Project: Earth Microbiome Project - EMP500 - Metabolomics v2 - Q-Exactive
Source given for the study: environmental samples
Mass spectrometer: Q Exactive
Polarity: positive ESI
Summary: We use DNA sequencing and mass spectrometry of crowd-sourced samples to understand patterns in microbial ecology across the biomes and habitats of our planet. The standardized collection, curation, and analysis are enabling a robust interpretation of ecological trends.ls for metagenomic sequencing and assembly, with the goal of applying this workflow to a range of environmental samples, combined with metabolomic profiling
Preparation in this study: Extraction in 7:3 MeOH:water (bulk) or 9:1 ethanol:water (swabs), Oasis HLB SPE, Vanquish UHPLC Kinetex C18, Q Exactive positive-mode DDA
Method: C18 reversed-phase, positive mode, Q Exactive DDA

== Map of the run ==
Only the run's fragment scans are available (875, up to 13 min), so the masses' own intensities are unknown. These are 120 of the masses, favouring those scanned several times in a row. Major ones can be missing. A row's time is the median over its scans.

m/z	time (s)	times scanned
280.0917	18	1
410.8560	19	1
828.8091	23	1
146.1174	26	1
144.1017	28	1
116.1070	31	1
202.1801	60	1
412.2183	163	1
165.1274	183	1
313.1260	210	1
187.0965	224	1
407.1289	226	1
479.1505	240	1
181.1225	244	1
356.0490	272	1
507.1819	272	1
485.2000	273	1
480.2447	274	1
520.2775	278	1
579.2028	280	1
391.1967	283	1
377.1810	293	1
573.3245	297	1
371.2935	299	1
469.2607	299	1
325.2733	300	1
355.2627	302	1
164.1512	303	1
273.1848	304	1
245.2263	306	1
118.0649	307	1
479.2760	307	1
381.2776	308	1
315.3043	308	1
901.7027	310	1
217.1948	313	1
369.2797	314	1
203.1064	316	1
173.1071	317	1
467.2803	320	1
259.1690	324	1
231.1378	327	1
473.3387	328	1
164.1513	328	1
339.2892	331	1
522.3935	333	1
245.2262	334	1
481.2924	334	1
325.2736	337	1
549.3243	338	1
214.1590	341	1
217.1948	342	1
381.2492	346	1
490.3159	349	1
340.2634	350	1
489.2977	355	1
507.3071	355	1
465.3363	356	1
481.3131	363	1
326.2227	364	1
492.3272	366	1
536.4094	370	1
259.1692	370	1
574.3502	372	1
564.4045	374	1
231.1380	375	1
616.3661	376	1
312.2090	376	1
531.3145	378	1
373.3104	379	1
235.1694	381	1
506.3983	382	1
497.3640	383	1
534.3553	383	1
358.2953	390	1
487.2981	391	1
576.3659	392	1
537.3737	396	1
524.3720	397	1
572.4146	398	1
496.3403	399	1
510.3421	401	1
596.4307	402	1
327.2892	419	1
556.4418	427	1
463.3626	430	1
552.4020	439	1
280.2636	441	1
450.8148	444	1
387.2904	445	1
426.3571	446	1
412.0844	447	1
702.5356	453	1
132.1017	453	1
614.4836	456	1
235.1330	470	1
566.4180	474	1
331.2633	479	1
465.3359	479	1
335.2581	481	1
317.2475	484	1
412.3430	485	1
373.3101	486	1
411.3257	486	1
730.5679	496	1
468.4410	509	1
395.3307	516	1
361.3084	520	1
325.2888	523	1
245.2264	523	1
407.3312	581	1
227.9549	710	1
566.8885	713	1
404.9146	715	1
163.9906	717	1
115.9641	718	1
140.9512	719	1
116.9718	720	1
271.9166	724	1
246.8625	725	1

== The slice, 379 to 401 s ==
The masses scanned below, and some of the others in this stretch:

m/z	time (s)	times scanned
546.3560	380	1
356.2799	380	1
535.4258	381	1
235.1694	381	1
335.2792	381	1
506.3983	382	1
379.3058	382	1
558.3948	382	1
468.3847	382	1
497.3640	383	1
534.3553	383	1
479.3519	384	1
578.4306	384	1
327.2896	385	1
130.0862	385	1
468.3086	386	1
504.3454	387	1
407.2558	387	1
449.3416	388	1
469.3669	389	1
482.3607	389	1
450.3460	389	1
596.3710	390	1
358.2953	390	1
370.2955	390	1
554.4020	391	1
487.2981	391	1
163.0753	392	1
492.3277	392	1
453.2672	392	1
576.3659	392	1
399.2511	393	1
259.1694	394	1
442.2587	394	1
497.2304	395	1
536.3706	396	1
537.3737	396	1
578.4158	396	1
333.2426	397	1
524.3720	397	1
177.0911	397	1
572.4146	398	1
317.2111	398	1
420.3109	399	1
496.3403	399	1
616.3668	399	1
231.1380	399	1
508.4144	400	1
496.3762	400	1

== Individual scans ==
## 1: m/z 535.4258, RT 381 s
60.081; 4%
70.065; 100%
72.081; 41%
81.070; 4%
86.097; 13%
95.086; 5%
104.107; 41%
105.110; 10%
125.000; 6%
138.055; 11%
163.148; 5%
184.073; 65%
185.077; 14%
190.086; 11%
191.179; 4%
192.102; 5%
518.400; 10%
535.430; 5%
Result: Low-mass fragments fit 138.055 C7H8NO2+, 104.107 C5H14NO+, 86.097 C5H12N+, 72.081 C4H10N+, 70.065 C4H8N+. Often a marker: 104.107 (choline), 70.065 (proline immonium); isomers are possible. Formula: undetermined. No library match.

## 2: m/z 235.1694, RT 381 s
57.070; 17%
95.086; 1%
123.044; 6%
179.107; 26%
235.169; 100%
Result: Likely 3,5-Ditert-butyl-4-hydroxybenzaldehyde, CC(C)(C)c1cc(C=O)cc(C(C)(C)C)c1O (C15H22O2, [M+H]+). (p = 0.88).
Chance of each structure for C15H22O2 [M+H]+: 3,5-Ditert-butyl-4-hydroxybenzaldehyde, CC(C)(C)c1cc(C=O)cc(C(C)(C)C)c1O, p=0.88; 3,5-Di-tert-butylsalicylaldehyde, CC(C)(C)c1cc(C=O)c(O)c(C(C)(C)C)c1, p=0.06; not listed, p=0.06
Peak formulas, by exact mass: 57.070 C4H9+ (*C(C)(C)C); 123.044 C7H7O2+ (loss of C8H16); 179.107 C11H15O2+ (*c1cc(C=O)cc(C(C)(C)C)c1O); 235.169 precursor

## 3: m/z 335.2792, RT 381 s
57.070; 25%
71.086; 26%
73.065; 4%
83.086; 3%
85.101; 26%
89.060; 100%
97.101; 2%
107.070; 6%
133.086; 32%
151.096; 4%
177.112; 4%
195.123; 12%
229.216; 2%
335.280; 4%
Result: [M+H]+ of C18H38O5; a weak lead is 2-[2-[2-(2-decoxyethoxy)ethoxy]ethoxy]ethanol, CCCCCCCCCCOCCOCCOCCOCCO or something close to it. (p = 0.70). Likely class: Organooxygen compounds.
Peak formulas, by exact mass: 57.070 C4H9+; 71.086 C5H11+; 73.065 C4H9O+; 85.101 C6H13+; 107.070 C4H11O3+; 151.096 C6H15O4+ (loss of C12H24O); 195.123 C8H19O5+ (loss of C10H20); 335.280 precursor

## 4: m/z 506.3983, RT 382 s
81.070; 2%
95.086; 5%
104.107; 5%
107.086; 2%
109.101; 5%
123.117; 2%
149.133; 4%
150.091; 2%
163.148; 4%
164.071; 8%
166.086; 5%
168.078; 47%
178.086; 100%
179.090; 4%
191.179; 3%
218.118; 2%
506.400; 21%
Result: Low-mass fragments fit 166.086 C9H12NO2+, 95.086 C7H11+. Formula: undetermined. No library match.

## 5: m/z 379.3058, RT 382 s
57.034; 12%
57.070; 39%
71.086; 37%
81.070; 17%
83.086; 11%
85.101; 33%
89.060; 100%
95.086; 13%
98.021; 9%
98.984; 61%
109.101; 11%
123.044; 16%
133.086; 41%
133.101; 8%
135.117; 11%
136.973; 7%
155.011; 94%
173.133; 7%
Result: Tentative composition C20H43O6+. (p = 0.52).
Chance of each structure for C20H42O6 [M+H]+: 2-[2-[2-[2-(2-decoxyethoxy)ethoxy]ethoxy]ethoxy]ethanol, CCCCCCCCCCOCCOCCOCCOCCOCCO, p=0.39; not listed, p=0.61
Peak formulas, by exact mass: 57.034 C3H5O+; 57.070 C4H9+; 71.086 C5H11+; 81.070 C6H9+; 83.086 C6H11+; 85.101 C6H13+; 89.060 C4H9O2+; 95.086 C7H11+; 109.101 C8H13+; 123.044 C7H7O2+; 133.086 C6H13O3+; 133.101 C10H13+; 173.133 C13H17+

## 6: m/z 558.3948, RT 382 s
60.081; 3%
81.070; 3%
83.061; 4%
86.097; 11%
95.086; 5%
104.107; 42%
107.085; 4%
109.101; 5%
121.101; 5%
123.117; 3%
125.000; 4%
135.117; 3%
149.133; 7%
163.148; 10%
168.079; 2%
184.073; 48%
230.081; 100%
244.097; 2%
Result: Low-mass fragments fit 163.148 C12H19+, 149.133 C11H17+, 109.101 C8H13+, 104.107 C5H14NO+, 95.086 C7H11+, 86.097 C5H12N+. Often a marker: 104.107 (choline); isomers are possible. Formula: undetermined. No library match.

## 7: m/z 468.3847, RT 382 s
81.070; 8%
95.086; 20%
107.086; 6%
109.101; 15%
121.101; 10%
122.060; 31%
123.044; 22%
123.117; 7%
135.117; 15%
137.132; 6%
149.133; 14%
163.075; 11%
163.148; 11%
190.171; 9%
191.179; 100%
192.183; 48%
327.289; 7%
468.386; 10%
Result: Low-mass fragments fit 163.148 C12H19+, 149.133 C11H17+, 137.132 C10H17+, 123.117 C9H15+, 123.044 C7H7O2+, 122.060 C7H8NO+, 109.101 C8H13+, 107.086 C8H11+, 95.086 C7H11+, 81.070 C6H9+. Formula: undetermined. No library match.

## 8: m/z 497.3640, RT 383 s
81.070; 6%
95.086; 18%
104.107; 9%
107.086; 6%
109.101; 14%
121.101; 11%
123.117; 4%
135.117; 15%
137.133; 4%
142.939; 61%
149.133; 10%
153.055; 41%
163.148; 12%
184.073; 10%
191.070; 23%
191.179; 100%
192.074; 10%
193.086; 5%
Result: Composition C32H49O4+; not identified further. (p = 0.99).
Peak formulas, by exact mass: 81.070 C6H9+; 95.086 C7H11+; 107.086 C8H11+; 109.101 C8H13+; 123.117 C9H15+; 137.133 C10H17+; 149.133 C11H17+; 153.055 C8H9O3+; 163.148 C12H19+; 191.070 C11H11O3+; 191.179 C14H23+; 193.086 C11H13O3+

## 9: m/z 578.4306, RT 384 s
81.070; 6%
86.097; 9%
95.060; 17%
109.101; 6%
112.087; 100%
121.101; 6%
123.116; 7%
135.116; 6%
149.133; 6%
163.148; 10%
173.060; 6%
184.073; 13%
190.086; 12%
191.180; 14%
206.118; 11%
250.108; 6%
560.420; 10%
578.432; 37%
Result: Low-mass fragments fit 163.148 C12H19+, 149.133 C11H17+, 123.116 C9H15+, 112.087 C5H10N3+, 109.101 C8H13+, 95.060 C5H7N2+, 86.097 C5H12N+, 81.070 C6H9+. Formula: undetermined. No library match.

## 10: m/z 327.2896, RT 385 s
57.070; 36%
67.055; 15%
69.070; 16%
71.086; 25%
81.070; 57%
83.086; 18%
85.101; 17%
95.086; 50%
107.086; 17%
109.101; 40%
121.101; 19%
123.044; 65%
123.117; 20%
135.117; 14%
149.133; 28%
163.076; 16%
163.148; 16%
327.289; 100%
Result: Composition C20H39O3+; not identified further. (p = 0.98).
Peak formulas, by exact mass: 57.070 C4H9+; 67.055 C5H7+; 69.070 C5H9+; 71.086 C5H11+; 81.070 C6H9+; 83.086 C6H11+; 85.101 C6H13+; 95.086 C7H11+; 107.086 C8H11+; 109.101 C8H13+; 123.117 C9H15+; 149.133 C11H17+; 163.148 C12H19+; 327.289 precursor

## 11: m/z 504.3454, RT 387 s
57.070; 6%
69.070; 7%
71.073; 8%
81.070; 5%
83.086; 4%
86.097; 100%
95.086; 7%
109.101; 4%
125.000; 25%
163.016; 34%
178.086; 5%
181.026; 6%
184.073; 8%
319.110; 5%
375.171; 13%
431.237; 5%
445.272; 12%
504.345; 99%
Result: Tentative composition C26H51NO6P+. (p = 0.84). Likely class: Glycerophospholipids.
Peak formulas, by exact mass: 57.070 C4H9+; 69.070 C5H9+; 81.070 C6H9+; 86.097 C5H12N+; 95.086 C7H11+; 109.101 C8H13+; 125.000 C2H6O4P+; 163.016 C5H8O4P+; 178.086 C10H12NO2+; 181.026 C5H10O5P+; 184.073 C5H15NO4P+; 445.272 C23H42O6P+ (loss of C3H9N); 504.345 precursor

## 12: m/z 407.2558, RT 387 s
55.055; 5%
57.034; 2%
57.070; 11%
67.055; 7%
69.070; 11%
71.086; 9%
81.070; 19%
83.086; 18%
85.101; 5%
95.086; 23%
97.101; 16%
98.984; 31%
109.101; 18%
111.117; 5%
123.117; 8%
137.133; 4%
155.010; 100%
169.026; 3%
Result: Composition C20H40O6P+; not identified further. (p = 0.96). Likely class: Glycerophospholipids.
Peak formulas, by exact mass: 55.055 C4H7+; 57.070 C4H9+; 67.055 C5H7+; 69.070 C5H9+; 71.086 C5H11+; 81.070 C6H9+; 83.086 C6H11+; 85.101 C6H13+; 95.086 C7H11+; 97.101 C7H13+; 98.984 H4O4P+; 109.101 C8H13+; 111.117 C8H15+; 123.117 C9H15+; 155.010 C3H8O5P+

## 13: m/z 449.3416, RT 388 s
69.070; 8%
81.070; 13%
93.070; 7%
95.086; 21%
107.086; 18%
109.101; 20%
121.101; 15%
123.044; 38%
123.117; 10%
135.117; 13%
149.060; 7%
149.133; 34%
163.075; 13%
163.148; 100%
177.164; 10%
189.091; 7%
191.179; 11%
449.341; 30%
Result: Tentative composition C31H45O2+. (p = 0.89). Likely class: Prenol lipids.
Peak formulas, by exact mass: 69.070 C5H9+; 81.070 C6H9+; 93.070 C7H9+; 95.086 C7H11+; 107.086 C8H11+; 109.101 C8H13+; 123.044 C7H7O2+; 123.117 C9H15+; 149.060 C9H9O2+; 149.133 C11H17+; 163.075 C10H11O2+; 163.148 C12H19+; 177.164 C13H21+; 189.091 C12H13O2+; 191.179 C14H23+; 449.341 precursor

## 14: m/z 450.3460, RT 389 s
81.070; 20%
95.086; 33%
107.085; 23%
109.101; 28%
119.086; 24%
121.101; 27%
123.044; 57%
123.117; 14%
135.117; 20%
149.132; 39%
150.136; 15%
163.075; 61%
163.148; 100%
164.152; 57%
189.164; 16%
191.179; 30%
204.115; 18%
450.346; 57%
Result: Tentative composition C31H45O2+. The selected precursor is its M+1 isotope peak. (p = 0.64)

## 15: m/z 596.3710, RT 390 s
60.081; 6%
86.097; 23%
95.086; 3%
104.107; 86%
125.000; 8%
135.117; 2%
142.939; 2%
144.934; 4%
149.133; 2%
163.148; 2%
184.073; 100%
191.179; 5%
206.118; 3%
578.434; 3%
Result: [M+H]+ of LPC 24:6, C32H54NO7P (rule-based lipid annotation). Double-bond position and branching are not determined.
Peak formulas, by exact mass: 60.081 C3H10N+; 86.097 C5H12N+; 104.107 C5H14NO+; 125.000 C2H6O4P+; 184.073 C5H15NO4P+; 191.179 C14H23+

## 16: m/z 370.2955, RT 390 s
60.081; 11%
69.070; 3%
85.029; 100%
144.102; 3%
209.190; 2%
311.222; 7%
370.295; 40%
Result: Likely formula C21H40NO4 ([M]+, ion C21H40NO4+). (p = 0.89). Likely class: Fatty Acyls.
Peak formulas, by exact mass: 60.081 C3H10N+; 85.029 C4H5O2+; 311.222 C18H31O4+ (loss of C3H9N); 370.295 precursor

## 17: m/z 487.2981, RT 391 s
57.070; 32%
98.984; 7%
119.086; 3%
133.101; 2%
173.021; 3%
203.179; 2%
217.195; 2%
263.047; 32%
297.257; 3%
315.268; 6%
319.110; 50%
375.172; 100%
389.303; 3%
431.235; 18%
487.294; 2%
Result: Tentatively CC(C)(C)c1cc2c(c(C(C)(C)C)c1)OP(=O)(O)Oc1c(cc(C(C)(C)C)cc1C(C)(C)C)C2 (C29H43O4P, [M+H]+). (p = 0.52). Likely class: Organic phosphoric acids and derivatives.
Chance of each structure for C29H43O4P [M+H]+: CC(C)(C)c1cc2c(c(C(C)(C)C)c1)OP(=O)(O)Oc1c(cc(C(C)(C)C)cc1C(C)(C)C)C2, p=0.52; CC(C)(C)c1ccc2c(C(C)(C)C)c1Cc1c(C(C)(C)C)ccc(c1C(C)(C)C)OP(=O)(O)O2, p=0.04; COP1(=O)Oc2c(cc(C(C)(C)C)cc2C(C)(C)C)-c2cc(C(C)(C)C)cc(C(C)(C)C)c2O1, p=0.04; CC(C)(C)c1cc2c(c(C(C)(C)C)c1)Cc1c(cc(C(C)(C)C)cc1C(C)(C)C)OP(=O)(O)O2, p=0.04; not listed, p=0.36
Peak formulas, by exact mass: 57.070 C4H9+; 98.984 H4O4P+; 263.047 C13H12O4P+; 315.268 C22H35O+ (loss of C7H9O3P); 319.110 C17H20O4P+ (loss of C12H24); 375.172 C21H28O4P+ (loss of C8H16); 431.235 C25H36O4P+ (loss of C4H8); 487.294 precursor

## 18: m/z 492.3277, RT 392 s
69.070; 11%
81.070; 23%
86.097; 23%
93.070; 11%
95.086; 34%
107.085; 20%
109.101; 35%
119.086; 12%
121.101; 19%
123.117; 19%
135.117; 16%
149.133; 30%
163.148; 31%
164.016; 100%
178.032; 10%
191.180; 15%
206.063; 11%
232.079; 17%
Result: Low-mass fragments fit 163.148 C12H19+, 149.133 C11H17+, 123.117 C9H15+, 119.086 C9H11+, 109.101 C8H13+, 107.085 C8H11+, 95.086 C7H11+, 93.070 C7H9+, 86.097 C5H12N+, 81.070 C6H9+, 69.070 C5H9+. Often a marker: 86.097 (leucine or isoleucine immonium); isomers are possible. Formula: undetermined. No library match.

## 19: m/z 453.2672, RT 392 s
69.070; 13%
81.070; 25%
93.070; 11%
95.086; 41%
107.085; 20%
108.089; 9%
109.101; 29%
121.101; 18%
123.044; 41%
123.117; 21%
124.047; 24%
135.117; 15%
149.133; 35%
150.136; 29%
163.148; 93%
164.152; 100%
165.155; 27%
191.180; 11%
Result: Low-mass fragments fit 163.148 C12H19+, 149.133 C11H17+, 123.117 C9H15+, 123.044 C7H7O2+, 109.101 C8H13+, 107.085 C8H11+, 95.086 C7H11+, 93.070 C7H9+, 81.070 C6H9+, 69.070 C5H9+. Formula: undetermined. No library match.

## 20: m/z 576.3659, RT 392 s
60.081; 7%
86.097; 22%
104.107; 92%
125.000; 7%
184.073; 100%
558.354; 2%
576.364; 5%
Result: Composition C29H55NO8P+; not identified further. (p = 1.00). Likely class: Glycerophospholipids.
Peak formulas, by exact mass: 60.081 C3H10N+; 86.097 C5H12N+; 104.107 C5H14NO+; 125.000 C2H6O4P+; 184.073 C5H15NO4P+; 576.364 precursor

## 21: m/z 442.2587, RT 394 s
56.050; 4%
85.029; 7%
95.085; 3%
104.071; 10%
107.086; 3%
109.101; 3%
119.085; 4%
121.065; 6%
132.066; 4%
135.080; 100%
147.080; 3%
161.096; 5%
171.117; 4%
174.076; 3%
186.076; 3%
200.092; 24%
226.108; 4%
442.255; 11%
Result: Tentative composition C26H36NO5+. (p = 0.90).
Peak formulas, by exact mass: 85.029 C4H5O2+; 104.071 C4H10NO2+; 121.065 C8H9O+; 135.080 C9H11O+; 161.096 C11H13O+; 171.117 C13H15+; 200.092 C9H14NO4+; 226.108 C11H16NO4+; 442.255 precursor

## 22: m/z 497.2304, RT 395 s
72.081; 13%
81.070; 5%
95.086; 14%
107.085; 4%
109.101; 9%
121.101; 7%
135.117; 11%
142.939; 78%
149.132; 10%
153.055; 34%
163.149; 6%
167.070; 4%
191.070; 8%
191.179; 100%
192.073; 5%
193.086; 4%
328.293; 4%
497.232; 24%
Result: Low-mass fragments fit 163.149 C12H19+, 153.055 C8H9O3+, 149.132 C11H17+, 109.101 C8H13+, 95.086 C7H11+, 72.081 C4H10N+. Formula: undetermined. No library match.

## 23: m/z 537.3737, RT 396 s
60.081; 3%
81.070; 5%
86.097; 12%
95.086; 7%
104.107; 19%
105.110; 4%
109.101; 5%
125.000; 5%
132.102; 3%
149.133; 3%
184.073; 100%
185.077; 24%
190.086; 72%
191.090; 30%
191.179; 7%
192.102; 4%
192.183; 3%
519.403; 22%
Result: Tentatively the lipid LPC 19:1 (C27H54NO7P, [M+H]+). The selected precursor is its M+1 isotope peak. (p = 0.67)

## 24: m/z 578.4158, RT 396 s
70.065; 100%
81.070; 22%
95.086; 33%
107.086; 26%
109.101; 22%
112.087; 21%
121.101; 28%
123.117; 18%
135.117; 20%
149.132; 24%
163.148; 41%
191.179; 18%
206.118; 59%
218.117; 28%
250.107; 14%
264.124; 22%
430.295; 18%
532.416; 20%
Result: Low-mass fragments fit 163.148 C12H19+, 149.132 C11H17+, 123.117 C9H15+, 112.087 C5H10N3+, 109.101 C8H13+, 107.086 C8H11+, 95.086 C7H11+, 81.070 C6H9+, 70.065 C4H8N+. Often a marker: 70.065 (proline immonium); isomers are possible. Ranked ion formulas (unconfirmed): C32H56N3O6+, score 0.43. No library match.

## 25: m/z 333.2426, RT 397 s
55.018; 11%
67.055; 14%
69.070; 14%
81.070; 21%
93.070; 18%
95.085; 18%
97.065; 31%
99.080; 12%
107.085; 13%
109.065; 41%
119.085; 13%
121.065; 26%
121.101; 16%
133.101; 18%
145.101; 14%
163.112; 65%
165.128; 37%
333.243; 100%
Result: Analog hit: FA 18:4;O | [M+H-H2O]+ | delta +58.0419 | +C3H6O. That gives C21H33O3+. The scaffold is a hypothesis.
Peak formulas, by exact mass: 55.018 C3H3O+; 67.055 C5H7+; 69.070 C5H9+; 81.070 C6H9+; 93.070 C7H9+; 95.085 C7H11+; 97.065 C6H9O+; 107.085 C8H11+; 109.065 C7H9O+; 119.085 C9H11+; 121.065 C8H9O+; 133.101 C10H13+; 145.101 C11H13+ (loss of C10H20O3); 163.112 C11H15O+ (loss of C10H18O2); 165.128 C11H17O+ (loss of C10H16O2); 333.243 precursor

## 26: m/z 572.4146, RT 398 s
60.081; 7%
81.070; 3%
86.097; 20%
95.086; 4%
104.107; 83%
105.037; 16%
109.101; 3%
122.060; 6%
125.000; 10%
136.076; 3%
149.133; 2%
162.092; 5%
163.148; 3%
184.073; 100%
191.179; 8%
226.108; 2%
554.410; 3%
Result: Low-mass fragments fit 122.060 C7H8NO+, 104.107 C5H14NO+, 86.097 C5H12N+, 60.081 C3H10N+. Often a marker: 104.107 (choline); isomers are possible. Formula: undetermined. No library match.

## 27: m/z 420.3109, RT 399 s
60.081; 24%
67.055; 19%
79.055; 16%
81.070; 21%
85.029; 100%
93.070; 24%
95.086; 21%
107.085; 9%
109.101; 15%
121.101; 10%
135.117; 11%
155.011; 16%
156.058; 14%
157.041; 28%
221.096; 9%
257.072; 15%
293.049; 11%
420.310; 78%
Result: Likely the lipid CAR 18:4 (C25H41NO4, [M+H]+). (p = 0.76).
Peak formulas, by exact mass: 60.081 C3H10N+; 67.055 C5H7+; 79.055 C6H7+; 81.070 C6H9+; 85.029 C4H5O2+; 93.070 C7H9+; 95.086 C7H11+; 107.085 C8H11+; 109.101 C8H13+; 156.058 C11H8O+•; 221.096 C16H13O+; 420.310 precursor

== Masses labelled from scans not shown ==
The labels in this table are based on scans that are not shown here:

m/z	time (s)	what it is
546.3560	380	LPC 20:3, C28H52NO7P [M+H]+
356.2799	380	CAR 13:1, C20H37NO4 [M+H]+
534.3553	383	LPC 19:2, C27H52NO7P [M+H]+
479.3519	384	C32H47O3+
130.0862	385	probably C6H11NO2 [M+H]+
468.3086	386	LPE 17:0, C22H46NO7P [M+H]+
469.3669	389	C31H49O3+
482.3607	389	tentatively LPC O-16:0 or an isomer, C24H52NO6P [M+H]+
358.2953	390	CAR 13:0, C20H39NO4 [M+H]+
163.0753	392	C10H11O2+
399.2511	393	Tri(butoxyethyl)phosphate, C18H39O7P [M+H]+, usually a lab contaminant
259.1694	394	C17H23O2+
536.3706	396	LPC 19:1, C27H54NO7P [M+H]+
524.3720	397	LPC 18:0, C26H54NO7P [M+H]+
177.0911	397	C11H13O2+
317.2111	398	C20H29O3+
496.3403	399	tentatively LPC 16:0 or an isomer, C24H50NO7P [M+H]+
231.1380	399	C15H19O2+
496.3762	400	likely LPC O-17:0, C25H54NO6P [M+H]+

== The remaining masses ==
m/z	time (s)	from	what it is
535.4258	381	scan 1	no label
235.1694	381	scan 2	likely 3,5-Ditert-butyl-4-hydroxybenzaldehyde, C15H22O2 [M+H]+, usually a lab contaminant
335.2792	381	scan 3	tentatively 2-[2-[2-(2-decoxyethoxy)ethoxy]ethoxy]ethanol or an isomer, C18H38O5 [M+H]+, usually a lab contaminant
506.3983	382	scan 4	no label
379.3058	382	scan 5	tentatively C20H43O6+
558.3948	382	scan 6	no label
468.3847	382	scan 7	no label
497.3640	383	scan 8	C32H49O4+
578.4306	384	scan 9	no label
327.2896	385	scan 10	C20H39O3+
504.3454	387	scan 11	tentatively C26H51NO6P+
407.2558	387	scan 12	C20H40O6P+
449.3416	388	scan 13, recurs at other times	tentatively C31H45O2+ (perhaps background, or a peak's tail)
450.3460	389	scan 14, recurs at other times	perhaps an isotope peak of C31H45O2+ (perhaps background, or a peak's tail)
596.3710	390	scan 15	LPC 24:6, C32H54NO7P [M+H]+
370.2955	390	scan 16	probably C21H40NO4 [M]+
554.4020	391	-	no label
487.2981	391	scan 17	tentatively CC(C)(C)c1cc2c(c(C(C)(C)C)c1)OP(=O)(O)Oc1c(cc(C(C)(C)C)cc1C(C)(C)C)C2, C29H43O4P [M+H]+, usually a lab contaminant
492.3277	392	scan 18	no label
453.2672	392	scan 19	no label
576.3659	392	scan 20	C29H55NO8P+
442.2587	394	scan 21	tentatively C26H36NO5+
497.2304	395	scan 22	no label
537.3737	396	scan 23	perhaps an isotope peak of C27H55NO7P+
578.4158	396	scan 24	no label
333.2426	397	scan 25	C21H33O3+
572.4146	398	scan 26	no label
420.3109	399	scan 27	likely CAR 18:4, C25H41NO4 [M+H]+
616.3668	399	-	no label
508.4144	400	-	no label